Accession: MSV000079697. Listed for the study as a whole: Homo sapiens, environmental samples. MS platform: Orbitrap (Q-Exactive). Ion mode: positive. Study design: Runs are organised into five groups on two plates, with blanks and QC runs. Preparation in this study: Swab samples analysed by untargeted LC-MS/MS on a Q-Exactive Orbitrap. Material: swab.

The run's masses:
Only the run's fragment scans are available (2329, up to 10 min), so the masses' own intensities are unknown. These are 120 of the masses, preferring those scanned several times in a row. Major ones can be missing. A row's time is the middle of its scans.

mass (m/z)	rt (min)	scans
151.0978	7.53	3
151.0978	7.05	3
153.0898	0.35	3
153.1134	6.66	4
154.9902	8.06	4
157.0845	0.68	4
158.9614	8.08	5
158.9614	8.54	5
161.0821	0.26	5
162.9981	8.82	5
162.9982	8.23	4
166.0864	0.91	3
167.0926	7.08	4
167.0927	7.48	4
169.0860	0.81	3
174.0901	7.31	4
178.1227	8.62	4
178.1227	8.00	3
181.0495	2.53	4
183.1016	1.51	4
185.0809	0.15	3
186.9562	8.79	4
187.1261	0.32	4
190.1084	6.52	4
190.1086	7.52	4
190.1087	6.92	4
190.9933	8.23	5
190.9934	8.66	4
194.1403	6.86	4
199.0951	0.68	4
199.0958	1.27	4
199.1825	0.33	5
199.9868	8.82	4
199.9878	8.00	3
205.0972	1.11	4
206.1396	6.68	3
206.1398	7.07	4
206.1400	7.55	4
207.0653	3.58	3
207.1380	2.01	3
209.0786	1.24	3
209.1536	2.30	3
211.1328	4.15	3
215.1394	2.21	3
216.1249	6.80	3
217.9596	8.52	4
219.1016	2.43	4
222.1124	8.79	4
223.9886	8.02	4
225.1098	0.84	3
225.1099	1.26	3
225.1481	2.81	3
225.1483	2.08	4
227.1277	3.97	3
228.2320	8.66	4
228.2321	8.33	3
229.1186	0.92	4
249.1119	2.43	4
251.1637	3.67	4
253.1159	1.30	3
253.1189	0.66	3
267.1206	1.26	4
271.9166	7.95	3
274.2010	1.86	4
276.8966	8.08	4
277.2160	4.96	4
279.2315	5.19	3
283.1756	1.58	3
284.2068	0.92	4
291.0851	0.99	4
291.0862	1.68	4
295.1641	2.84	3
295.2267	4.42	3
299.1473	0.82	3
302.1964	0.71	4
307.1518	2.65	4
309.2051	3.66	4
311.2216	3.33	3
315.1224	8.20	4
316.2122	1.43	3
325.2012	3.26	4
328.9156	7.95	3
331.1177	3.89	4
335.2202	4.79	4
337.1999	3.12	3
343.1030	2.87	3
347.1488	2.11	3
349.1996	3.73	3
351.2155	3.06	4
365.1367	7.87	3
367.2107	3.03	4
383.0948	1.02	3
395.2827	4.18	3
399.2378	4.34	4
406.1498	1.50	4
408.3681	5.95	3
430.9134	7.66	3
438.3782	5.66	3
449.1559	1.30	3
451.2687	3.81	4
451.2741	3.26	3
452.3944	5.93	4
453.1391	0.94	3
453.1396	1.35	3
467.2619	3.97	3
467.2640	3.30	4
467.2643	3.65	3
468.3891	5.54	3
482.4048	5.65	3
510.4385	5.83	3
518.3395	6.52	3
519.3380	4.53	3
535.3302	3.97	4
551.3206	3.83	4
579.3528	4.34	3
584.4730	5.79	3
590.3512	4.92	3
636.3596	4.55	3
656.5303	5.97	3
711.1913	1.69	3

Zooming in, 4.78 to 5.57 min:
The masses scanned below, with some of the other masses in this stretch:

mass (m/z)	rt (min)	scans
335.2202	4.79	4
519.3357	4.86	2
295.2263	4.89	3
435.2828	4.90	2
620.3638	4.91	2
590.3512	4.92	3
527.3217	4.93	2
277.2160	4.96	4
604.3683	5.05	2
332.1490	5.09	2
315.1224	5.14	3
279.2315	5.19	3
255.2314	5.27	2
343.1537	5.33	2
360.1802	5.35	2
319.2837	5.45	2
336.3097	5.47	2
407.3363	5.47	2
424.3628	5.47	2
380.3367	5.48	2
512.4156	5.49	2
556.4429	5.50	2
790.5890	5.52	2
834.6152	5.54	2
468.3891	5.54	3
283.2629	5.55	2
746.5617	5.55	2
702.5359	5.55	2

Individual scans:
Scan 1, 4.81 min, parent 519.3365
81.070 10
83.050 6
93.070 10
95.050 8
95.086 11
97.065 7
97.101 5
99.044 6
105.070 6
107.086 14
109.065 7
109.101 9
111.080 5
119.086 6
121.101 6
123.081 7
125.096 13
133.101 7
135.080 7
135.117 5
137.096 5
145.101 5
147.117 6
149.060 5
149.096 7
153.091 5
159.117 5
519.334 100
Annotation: By mass alone: 159.117 C12H15+, 149.096 C10H13O+, 147.117 C11H15+, 145.101 C11H13+, 135.117 C10H15+, 133.101 C10H13+, 119.086 C9H11+, 111.080 C7H11O+, 109.101 C8H13+, 109.065 C7H9O+, 107.086 C8H11+, 105.070 C8H9+, 99.044 C5H7O2+, 97.101 C7H13+, 97.065 C6H9O+, 95.086 C7H11+, 95.050 C6H7O+, 93.070 C7H9+, 83.050 C5H7O+, 81.070 C6H9+.

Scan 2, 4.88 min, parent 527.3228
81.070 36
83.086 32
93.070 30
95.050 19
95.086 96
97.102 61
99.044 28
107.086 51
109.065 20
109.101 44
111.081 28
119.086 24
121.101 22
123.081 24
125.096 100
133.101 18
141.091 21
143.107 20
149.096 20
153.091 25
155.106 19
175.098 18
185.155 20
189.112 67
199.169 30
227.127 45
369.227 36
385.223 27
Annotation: By mass alone: 149.096 C10H13O+, 143.107 C8H15O2+, 141.091 C8H13O2+, 133.101 C10H13+, 119.086 C9H11+, 111.081 C7H11O+, 109.101 C8H13+, 109.065 C7H9O+, 107.086 C8H11+, 99.044 C5H7O2+, 97.102 C7H13+, 95.086 C7H11+, 95.050 C6H7O+, 93.070 C7H9+, 83.086 C6H11+, 81.070 C6H9+. Candidate ion formulas, none certain: C28H47O9+ 0.38.

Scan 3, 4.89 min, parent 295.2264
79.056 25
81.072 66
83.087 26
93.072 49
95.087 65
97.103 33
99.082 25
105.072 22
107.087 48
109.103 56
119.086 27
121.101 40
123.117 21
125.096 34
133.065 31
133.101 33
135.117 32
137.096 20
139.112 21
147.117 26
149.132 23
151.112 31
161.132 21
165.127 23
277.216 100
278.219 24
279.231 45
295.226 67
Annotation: Likely formula C18H30O3 ([M+H]+, ion C18H31O3+). A better scan would help confirm this.
Annotated peaks: 295.226 = C18H31O3+ precursor; 277.216 = C18H29O2+ (loss of H2O); 165.127 = C11H17O+; 161.132 = C12H17+; 151.112 = C10H15O+; 149.132 = C11H17+; 147.117 = C11H15+; 139.112 = C9H15O+; 137.096 = C9H13O+; 135.117 = C10H15+; 133.101 = C10H13+; 133.065 = C9H9O+; 123.117 = C9H15+; 119.086 = C9H11+

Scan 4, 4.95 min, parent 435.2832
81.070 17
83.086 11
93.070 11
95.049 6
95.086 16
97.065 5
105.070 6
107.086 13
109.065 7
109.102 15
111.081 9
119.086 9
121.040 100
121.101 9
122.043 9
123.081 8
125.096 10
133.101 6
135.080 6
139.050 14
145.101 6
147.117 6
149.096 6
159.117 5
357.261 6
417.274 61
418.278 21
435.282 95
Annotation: Mass differences fit H2O to 417.274. By mass alone: 159.117 C12H15+, 147.117 C11H15+, 145.101 C11H13+, 139.050 C6H7N2O2+, 133.101 C10H13+, 119.086 C9H11+, 111.081 C7H11O+, 109.102 C8H13+, 109.065 C7H9O+, 107.086 C8H11+, 105.070 C8H9+, 97.065 C6H9O+, 95.086 C7H11+, 95.049 C6H7O+, 93.070 C7H9+, 83.086 C6H11+, 81.070 C6H9+. Candidate ion formulas, none certain: C24H39N2O5+ 0.37.

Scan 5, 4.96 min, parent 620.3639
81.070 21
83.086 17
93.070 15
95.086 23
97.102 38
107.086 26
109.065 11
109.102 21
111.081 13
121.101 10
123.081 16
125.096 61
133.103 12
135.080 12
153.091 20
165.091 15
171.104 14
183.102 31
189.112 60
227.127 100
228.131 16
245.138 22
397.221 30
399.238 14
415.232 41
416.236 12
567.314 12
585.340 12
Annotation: Tentative composition C30H54NO12+.
Annotated peaks: 567.314 = C30H47O10+ (loss of 2 H2O + NH3); 415.232 = C21H35O8+; 399.238 = C21H35O7+; 397.221 = C21H33O7+; 245.138 = C12H21O5+; 227.127 = C12H19O4+; 189.112 = C9H17O4+; 183.102 = C10H15O3+; 171.104 = C12H13N+•; 165.091 = C10H13O2+; 153.091 = C9H13O2+; 111.081 = C7H11O+; 109.102 = C8H13+; 109.065 = C7H9O+; 107.086 = C8H11+; 97.102 = C7H13+; 95.086 = C7H11+; 93.070 = C7H9+; 83.086 = C6H11+; 81.070 = C6H9+

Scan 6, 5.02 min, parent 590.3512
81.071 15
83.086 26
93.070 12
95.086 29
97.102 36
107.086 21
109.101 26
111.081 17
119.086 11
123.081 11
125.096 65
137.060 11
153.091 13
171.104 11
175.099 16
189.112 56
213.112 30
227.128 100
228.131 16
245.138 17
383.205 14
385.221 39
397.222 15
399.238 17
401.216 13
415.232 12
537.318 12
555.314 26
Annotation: Tentative composition C29H52NO11+. A better scan would help confirm this.
Annotated peaks: 555.314 = C29H47O10+ (loss of H2O + NH3); 415.232 = C21H35O8+; 401.216 = C20H33O8+; 399.238 = C21H35O7+; 397.222 = C21H33O7+; 385.221 = C20H33O7+; 383.205 = C20H31O7+; 245.138 = C12H21O5+; 227.128 = C12H19O4+; 213.112 = C11H17O4+; 189.112 = C9H17O4+; 175.099 = C11H13NO+•; 171.104 = C12H13N+•; 153.091 = C9H13O2+; 137.060 = C8H9O2+; 119.086 = C9H11+; 111.081 = C7H11O+; 109.101 = C8H13+; 107.086 = C8H11+; 97.102 = C7H13+; 95.086 = C7H11+; 93.070 = C7H9+; 83.086 = C6H11+; 81.071 = C6H9+

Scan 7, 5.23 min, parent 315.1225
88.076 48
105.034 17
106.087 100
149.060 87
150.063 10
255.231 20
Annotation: Composition C18H19O5+; not identified further. A better scan would help confirm this. Much of the strong signal is not assigned to this ion.

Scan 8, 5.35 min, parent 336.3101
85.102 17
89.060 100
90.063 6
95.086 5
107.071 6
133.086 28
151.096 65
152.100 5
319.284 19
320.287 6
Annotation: [M+NH4]+ of C18H38O4; probably Triethylene Glycol Monododecyl Ether, CCCCCCCCCCCCOCCOCCOCCO or a near isomer. Likely class: Organooxygen compounds.
Annotated peaks: 319.284 = C18H39O4+ (loss of NH3); 151.096 = C6H15O4+; 107.071 = C4H11O3+; 95.086 = C7H11+; 85.102 = C6H13+

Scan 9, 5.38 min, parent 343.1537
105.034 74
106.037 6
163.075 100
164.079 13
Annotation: Tentatively Di(propylene glycol) dibenzoate, CC(COCC(C)OC(=O)c1ccccc1)OC(=O)c1ccccc1 (C20H22O5, [M+H]+). Likely class: Benzene and substituted derivatives.
Annotated peaks: 163.075 = C10H11O2+; 105.034 = C7H5O+
Chance of each structure for C20H22O5 [M+H]+: 0.61 Di(propylene glycol) dibenzoate, CC(COCC(C)OC(=O)c1ccccc1)OC(=O)c1ccccc1; 0.11 2-(2-benzoyloxypropoxy)propyl benzoate, CC(COC(=O)c1ccccc1)OCC(C)OC(=O)c1ccccc1; 0.10 3-(3-benzoyloxypropoxy)propyl benzoate, O=C(OCCCOCCCOC(=O)c1ccccc1)c1ccccc1; 0.09 2-(1-benzoyloxypropan-2-yloxy)propyl benzoate, CC(COC(=O)c1ccccc1)OC(C)COC(=O)c1ccccc1; 0.09 none of these

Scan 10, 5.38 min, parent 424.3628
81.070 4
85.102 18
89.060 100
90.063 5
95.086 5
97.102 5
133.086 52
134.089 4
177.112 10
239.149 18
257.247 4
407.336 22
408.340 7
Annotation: [M+NH4]+ of C22H46O6; probably Laureth-5, CCCCCCCCCCCCOCCOCCOCCOCCOCCO or a near isomer.
Annotated peaks: 407.336 = C22H47O6+ (loss of NH3); 239.149 = C10H23O6+; 97.102 = C7H13+; 95.086 = C7H11+; 85.102 = C6H13+; 81.070 = C6H9+

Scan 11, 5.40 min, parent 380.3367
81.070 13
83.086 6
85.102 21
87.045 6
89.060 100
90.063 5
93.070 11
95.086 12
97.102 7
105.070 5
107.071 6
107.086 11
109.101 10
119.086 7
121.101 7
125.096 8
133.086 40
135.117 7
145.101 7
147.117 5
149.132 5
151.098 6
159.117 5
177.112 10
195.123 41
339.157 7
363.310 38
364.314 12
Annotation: [M+NH4]+ of C20H42O5; probably 3,6,9,12-Tetraoxatetracosan-1-ol, CCCCCCCCCCCCOCCOCCOCCOCCO or a near isomer.
Annotated peaks: 363.310 = C20H43O5+ (loss of NH3); 195.123 = C8H19O5+; 159.117 = C12H15+; 149.132 = C11H17+; 147.117 = C11H15+; 145.101 = C11H13+; 135.117 = C10H15+; 119.086 = C9H11+; 109.101 = C8H13+; 107.086 = C8H11+; 107.071 = C4H11O3+; 105.070 = C8H9+; 97.102 = C7H13+; 95.086 = C7H11+; 93.070 = C7H9+; 87.045 = C4H7O2+; 85.102 = C6H13+; 83.086 = C6H11+; 81.070 = C6H9+

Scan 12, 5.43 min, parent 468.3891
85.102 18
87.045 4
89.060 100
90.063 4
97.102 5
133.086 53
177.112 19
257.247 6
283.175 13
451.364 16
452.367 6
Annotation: Likely formula C24H50O7 ([M+NH4]+, ion C24H54NO7+).
Annotated peaks: 451.364 = C24H51O7+ (loss of NH3); 283.175 = C12H27O7+; 257.247 = C16H33O2+; 97.102 = C7H13+; 87.045 = C4H7O2+; 85.102 = C6H13+
Chance of each structure for C24H50O7 [M+NH4]+: 0.38 Hexaethylene glycol monododecyl ether, CCCCCCCCCCCCOCCOCCOCCOCCOCCOCCO; 0.05 CCCCCCCCCCC(C)OCCOCCOCCOCCOCCOCCO (in silico); 0.57 none of these

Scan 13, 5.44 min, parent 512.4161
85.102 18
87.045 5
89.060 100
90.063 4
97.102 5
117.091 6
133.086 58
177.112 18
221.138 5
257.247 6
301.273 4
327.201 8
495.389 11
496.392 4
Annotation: [M+NH4]+ of C26H54O8; a weak lead is Dodecylheptaglycol, CCCCCCCCCCCCOCCOCCOCCOCCOCCOCCOCCO or something close to it. Likely class: Organooxygen compounds.
Annotated peaks: 495.389 = C26H55O8+ (loss of NH3); 327.201 = C14H31O8+; 257.247 = C16H33O2+; 221.138 = C10H21O5+; 177.112 = C8H17O4+; 133.086 = C6H13O3+; 117.091 = C6H13O2+; 97.102 = C7H13+; 89.060 = C4H9O2+; 87.045 = C4H7O2+; 85.102 = C6H13+

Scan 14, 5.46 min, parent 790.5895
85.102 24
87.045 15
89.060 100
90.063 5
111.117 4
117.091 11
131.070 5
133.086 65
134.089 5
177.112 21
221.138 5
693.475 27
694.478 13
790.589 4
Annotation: [M+NH4]+ of C39H80O14; a weak lead is CCCCCCCCCCCCCOCCOCCOCCOCCOCCOCCOCCOCCOCCOCCOCCOCCOCCO or something close to it. Likely class: Organooxygen compounds.
Annotated peaks: 790.589 = C39H84NO14+ precursor; 221.138 = C10H21O5+; 177.112 = C8H17O4+; 133.086 = C6H13O3+; 131.070 = C6H11O3+; 117.091 = C6H13O2+; 111.117 = C8H15+; 89.060 = C4H9O2+; 87.045 = C4H7O2+; 85.102 = C6H13+
Chance of each structure for C39H80O14 [M+NH4]+: 0.34 CCCCCCCCCCCCCOCCOCCOCCOCCOCCOCCOCCOCCOCCOCCOCCOCCOCCO; 0.05 CC(C)CCCCCCCCCCOCCOCCOCCOCCOCCOCCOCCOCCOCCOCCOCCOCCOCCO; 0.61 none of these

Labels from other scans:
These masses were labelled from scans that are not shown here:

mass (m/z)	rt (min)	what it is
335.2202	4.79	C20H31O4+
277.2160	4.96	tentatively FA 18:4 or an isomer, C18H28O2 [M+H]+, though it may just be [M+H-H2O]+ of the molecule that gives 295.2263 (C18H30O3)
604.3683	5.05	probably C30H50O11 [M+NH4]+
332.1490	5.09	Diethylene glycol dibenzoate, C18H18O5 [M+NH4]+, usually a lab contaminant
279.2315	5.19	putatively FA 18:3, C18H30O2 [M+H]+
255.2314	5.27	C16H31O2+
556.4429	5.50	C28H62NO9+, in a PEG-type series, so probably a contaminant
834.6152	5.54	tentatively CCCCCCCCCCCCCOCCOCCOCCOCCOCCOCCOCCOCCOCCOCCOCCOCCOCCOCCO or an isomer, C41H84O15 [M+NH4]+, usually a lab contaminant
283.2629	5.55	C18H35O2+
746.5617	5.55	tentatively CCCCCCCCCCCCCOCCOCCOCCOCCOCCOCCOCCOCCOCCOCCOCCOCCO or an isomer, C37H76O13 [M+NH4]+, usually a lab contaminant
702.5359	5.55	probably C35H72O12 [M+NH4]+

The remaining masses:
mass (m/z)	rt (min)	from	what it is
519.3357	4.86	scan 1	no label
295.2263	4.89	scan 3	probably C18H30O3 [M+H]+
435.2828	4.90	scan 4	no label
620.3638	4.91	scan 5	tentatively C30H54NO12+
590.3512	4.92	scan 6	tentatively C29H52NO11+
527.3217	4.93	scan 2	no label
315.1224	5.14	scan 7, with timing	probably [M+H]+ of the molecule that gives 332.1490 (Diethylene glycol dibenzoate), usually a lab contaminant
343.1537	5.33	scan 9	tentatively Di(propylene glycol) dibenzoate, C20H22O5 [M+H]+, usually a lab contaminant
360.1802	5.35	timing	probably [M+NH4]+ of the molecule that gives 343.1537 (tentatively Di(propylene glycol) dibenzoate), usually a lab contaminant
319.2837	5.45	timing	probably [M+H]+ of the molecule that gives 336.3097 (likely Triethylene Glycol Monododecyl Ether or an isomer), usually a lab contaminant
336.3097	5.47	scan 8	likely Triethylene Glycol Monododecyl Ether or an isomer, C18H38O4 [M+NH4]+, usually a lab contaminant
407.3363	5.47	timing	probably [M+H]+ of the molecule that gives 424.3628 (likely Laureth-5 or an isomer), usually a lab contaminant
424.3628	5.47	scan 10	likely Laureth-5 or an isomer, C22H46O6 [M+NH4]+, usually a lab contaminant
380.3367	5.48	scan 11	likely 3,6,9,12-Tetraoxatetracosan-1-ol or an isomer, C20H42O5 [M+NH4]+, usually a lab contaminant
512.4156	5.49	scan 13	tentatively Dodecylheptaglycol or an isomer, C26H54O8 [M+NH4]+, usually a lab contaminant
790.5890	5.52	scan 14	tentatively CCCCCCCCCCCCCOCCOCCOCCOCCOCCOCCOCCOCCOCCOCCOCCOCCOCCO or an isomer, C39H80O14 [M+NH4]+, usually a lab contaminant
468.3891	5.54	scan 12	probably C24H50O7 [M+NH4]+, in a PEG-type series, so probably a contaminant

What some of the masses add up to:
- At 5.09 min, 2 masses probably come from one molecule, Diethylene glycol dibenzoate (C18H18O5), usually a lab contaminant: 332.1490 [M+NH4]+ and 315.1224 [M+H]+.
- At 5.33 min, 2 masses probably come from one molecule, tentatively Di(propylene glycol) dibenzoate (C20H22O5), usually a lab contaminant: 343.1537 [M+H]+ and 360.1802 [M+NH4]+.
- At 5.47 min, 2 masses probably come from one molecule, likely Triethylene Glycol Monododecyl Ether or an isomer (C18H38O4), usually a lab contaminant: 336.3097 [M+NH4]+ and 319.2837 [M+H]+.
- At 5.47 min, 2 masses probably come from one molecule, likely Laureth-5 or an isomer (C22H46O6), usually a lab contaminant: 424.3628 [M+NH4]+ and 407.3363 [M+H]+.